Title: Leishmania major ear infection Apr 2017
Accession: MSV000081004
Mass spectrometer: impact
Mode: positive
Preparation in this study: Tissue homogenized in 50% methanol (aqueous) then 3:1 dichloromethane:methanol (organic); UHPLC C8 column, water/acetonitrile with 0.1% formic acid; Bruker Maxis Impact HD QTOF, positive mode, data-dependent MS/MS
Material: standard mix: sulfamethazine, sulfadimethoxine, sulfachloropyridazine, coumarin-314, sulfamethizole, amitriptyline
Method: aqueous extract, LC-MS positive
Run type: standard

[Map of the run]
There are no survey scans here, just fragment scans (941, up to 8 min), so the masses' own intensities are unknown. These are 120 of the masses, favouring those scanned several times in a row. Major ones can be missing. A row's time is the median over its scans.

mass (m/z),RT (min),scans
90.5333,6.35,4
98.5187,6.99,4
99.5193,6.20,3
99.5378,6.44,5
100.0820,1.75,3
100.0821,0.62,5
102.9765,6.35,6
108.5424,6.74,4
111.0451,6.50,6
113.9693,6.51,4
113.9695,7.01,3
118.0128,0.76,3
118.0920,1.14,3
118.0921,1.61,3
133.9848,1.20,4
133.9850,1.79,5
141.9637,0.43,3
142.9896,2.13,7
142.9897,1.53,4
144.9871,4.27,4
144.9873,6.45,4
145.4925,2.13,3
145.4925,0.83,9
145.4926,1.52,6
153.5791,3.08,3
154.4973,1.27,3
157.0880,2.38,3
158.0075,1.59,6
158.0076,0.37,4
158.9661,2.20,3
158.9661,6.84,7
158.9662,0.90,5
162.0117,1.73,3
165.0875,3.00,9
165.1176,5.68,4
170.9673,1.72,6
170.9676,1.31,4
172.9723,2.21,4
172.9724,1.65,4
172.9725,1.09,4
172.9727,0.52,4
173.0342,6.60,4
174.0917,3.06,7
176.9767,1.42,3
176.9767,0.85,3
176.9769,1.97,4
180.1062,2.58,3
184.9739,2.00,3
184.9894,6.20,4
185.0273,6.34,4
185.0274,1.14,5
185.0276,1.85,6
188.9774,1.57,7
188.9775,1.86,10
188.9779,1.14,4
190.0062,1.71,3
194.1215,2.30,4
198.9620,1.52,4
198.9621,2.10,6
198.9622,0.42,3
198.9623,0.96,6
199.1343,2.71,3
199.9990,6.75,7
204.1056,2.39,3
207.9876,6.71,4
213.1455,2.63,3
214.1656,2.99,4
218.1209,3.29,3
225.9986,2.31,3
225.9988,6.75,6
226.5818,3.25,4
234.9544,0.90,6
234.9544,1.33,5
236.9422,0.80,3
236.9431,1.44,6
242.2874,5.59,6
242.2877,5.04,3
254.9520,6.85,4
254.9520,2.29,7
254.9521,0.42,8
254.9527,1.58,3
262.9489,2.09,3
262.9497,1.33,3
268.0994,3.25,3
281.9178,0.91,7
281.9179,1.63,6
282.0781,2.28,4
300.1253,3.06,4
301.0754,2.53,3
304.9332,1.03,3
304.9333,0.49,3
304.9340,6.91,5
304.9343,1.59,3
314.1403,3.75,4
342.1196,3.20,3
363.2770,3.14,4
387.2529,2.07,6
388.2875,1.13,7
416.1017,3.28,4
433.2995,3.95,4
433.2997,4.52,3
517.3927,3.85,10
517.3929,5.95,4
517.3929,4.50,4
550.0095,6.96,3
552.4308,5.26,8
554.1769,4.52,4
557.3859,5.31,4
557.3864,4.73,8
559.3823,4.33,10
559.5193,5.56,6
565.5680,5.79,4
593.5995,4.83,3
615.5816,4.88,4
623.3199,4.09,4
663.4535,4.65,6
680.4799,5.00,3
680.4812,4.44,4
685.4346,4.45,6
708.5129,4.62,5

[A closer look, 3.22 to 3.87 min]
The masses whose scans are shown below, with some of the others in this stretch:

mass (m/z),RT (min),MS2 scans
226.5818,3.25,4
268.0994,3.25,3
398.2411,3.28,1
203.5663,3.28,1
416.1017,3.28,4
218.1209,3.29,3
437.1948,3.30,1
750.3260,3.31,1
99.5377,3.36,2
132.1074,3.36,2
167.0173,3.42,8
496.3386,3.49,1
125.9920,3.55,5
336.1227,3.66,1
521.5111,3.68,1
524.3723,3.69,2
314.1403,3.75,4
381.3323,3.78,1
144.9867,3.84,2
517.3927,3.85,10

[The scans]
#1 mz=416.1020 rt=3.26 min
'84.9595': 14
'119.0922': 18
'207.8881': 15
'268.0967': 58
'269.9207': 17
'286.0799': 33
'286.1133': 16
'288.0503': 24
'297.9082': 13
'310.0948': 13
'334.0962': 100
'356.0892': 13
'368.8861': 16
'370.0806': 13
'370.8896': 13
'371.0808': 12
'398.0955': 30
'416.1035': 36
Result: Mass differences fit H2O to 398.0955, CH3NO to 371.0808.

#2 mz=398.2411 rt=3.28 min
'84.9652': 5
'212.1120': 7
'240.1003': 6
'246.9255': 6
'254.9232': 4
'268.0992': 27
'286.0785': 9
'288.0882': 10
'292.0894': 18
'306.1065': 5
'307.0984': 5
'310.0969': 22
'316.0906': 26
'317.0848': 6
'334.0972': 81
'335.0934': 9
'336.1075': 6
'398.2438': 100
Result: Composition C21H33N3NaO3+; not identified further. This ion alone may not settle the call. Some main peaks are unassigned, so the spectrum may be mixed.

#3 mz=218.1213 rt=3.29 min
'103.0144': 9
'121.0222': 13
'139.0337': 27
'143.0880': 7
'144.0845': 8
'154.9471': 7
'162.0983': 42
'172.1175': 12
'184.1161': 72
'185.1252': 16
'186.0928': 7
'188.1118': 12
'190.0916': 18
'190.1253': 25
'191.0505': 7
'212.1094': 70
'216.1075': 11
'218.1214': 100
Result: Mass differences fit C2H4 to 190.0916, CH2O to 188.1118, CH2O2 to 172.1175.

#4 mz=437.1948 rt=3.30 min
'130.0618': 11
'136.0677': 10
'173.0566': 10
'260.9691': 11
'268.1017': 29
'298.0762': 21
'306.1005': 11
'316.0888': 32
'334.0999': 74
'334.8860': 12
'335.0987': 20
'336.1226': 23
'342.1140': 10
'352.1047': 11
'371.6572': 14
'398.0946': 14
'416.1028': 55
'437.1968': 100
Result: Tentative composition C24H30NaO6+. This ion alone may not settle the call. Some main peaks are unassigned, so the spectrum may be mixed.

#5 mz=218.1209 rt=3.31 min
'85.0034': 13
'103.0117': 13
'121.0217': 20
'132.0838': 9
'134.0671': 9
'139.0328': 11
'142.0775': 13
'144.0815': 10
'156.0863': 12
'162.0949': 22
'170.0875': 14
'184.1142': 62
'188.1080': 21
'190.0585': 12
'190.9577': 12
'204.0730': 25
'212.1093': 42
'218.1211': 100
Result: No annotation.

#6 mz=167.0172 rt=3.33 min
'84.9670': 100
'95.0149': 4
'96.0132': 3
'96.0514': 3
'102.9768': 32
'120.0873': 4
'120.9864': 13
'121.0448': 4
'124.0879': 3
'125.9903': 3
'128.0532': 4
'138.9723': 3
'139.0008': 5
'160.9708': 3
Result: Likely inorganic or metal-containing ion. Estimated probability 0.80.

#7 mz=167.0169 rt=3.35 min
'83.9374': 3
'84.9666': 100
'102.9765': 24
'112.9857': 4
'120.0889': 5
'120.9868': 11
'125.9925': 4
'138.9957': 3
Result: Likely inorganic or metal-containing ion. Estimated probability 0.80.

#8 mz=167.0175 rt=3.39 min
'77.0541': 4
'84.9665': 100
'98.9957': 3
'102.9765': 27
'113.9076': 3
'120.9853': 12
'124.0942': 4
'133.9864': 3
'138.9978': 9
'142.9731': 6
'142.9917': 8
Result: Likely inorganic or metal-containing ion. Estimated probability 0.80.

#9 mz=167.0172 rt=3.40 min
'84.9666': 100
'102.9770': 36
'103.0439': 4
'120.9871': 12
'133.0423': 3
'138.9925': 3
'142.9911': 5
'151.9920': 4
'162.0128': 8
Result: Likely inorganic or metal-containing ion. Estimated probability 0.80.

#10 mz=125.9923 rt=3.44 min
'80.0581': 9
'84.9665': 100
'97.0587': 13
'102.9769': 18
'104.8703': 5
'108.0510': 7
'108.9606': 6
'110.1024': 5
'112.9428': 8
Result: Likely inorganic or metal-containing ion. This scan alone may not settle the call. Estimated probability 0.76.

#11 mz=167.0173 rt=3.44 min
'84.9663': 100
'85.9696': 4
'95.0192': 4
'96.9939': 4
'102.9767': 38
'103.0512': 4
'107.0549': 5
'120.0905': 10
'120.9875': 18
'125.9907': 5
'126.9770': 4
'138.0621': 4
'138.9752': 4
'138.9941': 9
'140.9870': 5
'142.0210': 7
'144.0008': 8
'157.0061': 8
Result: Likely inorganic or metal-containing ion. Estimated probability 0.80.

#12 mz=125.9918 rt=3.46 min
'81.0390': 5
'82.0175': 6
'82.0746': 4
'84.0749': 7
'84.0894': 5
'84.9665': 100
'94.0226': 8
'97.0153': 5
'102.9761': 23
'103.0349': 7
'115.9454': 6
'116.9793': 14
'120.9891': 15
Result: Likely inorganic or metal-containing ion. Estimated probability 0.80.

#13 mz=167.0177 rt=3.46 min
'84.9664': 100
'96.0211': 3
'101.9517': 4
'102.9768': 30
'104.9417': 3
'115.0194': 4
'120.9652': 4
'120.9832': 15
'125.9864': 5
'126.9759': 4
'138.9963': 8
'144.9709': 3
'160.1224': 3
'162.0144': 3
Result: Likely inorganic or metal-containing ion. Estimated probability 0.80.

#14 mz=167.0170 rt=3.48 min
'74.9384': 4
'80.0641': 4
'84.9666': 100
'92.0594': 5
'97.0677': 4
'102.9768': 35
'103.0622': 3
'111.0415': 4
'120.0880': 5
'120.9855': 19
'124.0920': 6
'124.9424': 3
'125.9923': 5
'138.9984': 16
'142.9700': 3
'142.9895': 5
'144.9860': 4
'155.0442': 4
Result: Likely inorganic or metal-containing ion. Estimated probability 0.80.

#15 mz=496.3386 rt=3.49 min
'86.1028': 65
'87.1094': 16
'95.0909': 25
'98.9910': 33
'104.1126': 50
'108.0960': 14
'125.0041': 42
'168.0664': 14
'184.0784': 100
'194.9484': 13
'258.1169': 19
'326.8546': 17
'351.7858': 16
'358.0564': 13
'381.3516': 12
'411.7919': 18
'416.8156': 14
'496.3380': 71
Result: Tentative composition C24H51NO7P+. Some main peaks are unassigned, so the spectrum may be mixed.

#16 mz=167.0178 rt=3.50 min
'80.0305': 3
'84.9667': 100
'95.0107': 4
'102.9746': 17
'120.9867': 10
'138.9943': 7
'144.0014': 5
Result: Likely inorganic or metal-containing ion. Estimated probability 0.80.

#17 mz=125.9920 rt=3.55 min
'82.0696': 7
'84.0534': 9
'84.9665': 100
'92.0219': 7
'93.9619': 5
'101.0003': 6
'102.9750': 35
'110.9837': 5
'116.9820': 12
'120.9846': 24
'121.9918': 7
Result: Likely inorganic or metal-containing ion. Estimated probability 0.80.

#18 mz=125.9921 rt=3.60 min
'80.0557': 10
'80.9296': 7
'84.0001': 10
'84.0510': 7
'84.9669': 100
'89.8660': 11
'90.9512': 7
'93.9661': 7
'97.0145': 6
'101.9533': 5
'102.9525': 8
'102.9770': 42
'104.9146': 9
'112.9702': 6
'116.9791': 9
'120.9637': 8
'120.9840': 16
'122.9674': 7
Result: Likely inorganic or metal-containing ion. Estimated probability 0.80.

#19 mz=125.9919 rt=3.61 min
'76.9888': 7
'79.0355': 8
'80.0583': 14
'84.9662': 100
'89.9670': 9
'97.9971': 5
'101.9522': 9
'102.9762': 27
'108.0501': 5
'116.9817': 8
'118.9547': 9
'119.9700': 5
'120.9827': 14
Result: Likely inorganic or metal-containing ion. Estimated probability 0.80.

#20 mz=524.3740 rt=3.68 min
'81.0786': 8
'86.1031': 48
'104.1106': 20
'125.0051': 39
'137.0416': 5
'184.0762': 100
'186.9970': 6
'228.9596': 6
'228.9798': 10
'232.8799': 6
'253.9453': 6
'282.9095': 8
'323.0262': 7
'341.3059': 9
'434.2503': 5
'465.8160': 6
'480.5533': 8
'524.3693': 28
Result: Assigned ions: 341.3059 C21H41O3+, 184.0762 C12H10NO+. Composition C26H55NO7P+; not identified further.

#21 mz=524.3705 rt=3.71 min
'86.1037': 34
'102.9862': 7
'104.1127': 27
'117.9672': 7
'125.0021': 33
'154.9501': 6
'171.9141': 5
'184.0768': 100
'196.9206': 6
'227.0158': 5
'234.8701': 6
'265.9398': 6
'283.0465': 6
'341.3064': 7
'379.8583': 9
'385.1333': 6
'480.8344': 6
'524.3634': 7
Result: Composition C26H55NO7P+; not identified further. Estimated probability 1.00. Likely class: Glycerophospholipids.

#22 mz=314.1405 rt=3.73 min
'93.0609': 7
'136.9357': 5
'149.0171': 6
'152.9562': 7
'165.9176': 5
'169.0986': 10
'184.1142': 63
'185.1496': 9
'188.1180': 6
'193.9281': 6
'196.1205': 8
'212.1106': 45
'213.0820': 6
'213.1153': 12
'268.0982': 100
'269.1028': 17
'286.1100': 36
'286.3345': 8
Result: Mass differences fit C2H4 to 286.1100, C2H6O to 268.0982. [M+H]+ of C18H19NO4; best candidate, uncertain: Coumarin 314, CCOC(=O)c1cc2cc3c4c(c2oc1=O)CCCN4CCC3. This scan alone may not settle the call. Estimated probability 0.57.
Ranked candidates for C18H19NO4 [M+H]+: Coumarin 314, CCOC(=O)c1cc2cc3c4c(c2oc1=O)CCCN4CCC3 57%; other 43%

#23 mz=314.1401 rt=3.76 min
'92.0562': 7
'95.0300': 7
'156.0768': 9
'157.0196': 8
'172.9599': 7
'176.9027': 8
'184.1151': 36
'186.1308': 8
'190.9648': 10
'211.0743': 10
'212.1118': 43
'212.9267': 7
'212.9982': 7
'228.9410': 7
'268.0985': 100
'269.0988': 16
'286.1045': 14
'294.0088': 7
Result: Mass differences fit C2H6O to 268.0985. [M+H]+ of C18H19NO4; best candidate, uncertain: Coumarin 314, CCOC(=O)c1cc2cc3c4c(c2oc1=O)CCCN4CCC3.

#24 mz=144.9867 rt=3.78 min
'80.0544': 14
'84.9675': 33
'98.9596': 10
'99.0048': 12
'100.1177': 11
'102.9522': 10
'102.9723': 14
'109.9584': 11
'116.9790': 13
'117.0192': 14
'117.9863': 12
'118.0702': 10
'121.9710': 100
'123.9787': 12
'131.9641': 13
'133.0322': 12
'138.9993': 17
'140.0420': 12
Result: Likely inorganic or metal-containing ion. This scan alone may not settle the call. Estimated probability 0.76.

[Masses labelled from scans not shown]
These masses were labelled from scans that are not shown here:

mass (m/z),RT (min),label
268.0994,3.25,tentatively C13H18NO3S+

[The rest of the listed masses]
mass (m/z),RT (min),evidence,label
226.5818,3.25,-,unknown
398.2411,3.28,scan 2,probably C21H33N3NaO3+ (the spectrum may be mixed)
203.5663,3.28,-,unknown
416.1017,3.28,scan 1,unknown
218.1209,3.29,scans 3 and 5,unknown
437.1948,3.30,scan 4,tentatively C24H30NaO6+ (the spectrum may be mixed)
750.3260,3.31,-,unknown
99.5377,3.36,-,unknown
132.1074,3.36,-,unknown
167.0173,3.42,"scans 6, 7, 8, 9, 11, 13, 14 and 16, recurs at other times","probably an inorganic or metal-containing ion (perhaps background, or a peak's tail)"
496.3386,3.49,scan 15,tentatively C24H51NO7P+ (the spectrum may be mixed)
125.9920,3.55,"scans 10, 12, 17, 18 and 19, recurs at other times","probably an inorganic or metal-containing ion (perhaps background, or a peak's tail)"
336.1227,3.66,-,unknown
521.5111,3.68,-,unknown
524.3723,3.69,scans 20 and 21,probably C26H55NO7P+
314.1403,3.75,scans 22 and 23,"tentatively Coumarin 314, C18H19NO4 [M+H]+, usually a lab contaminant"
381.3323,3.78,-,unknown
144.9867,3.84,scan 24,probably an inorganic or metal-containing ion
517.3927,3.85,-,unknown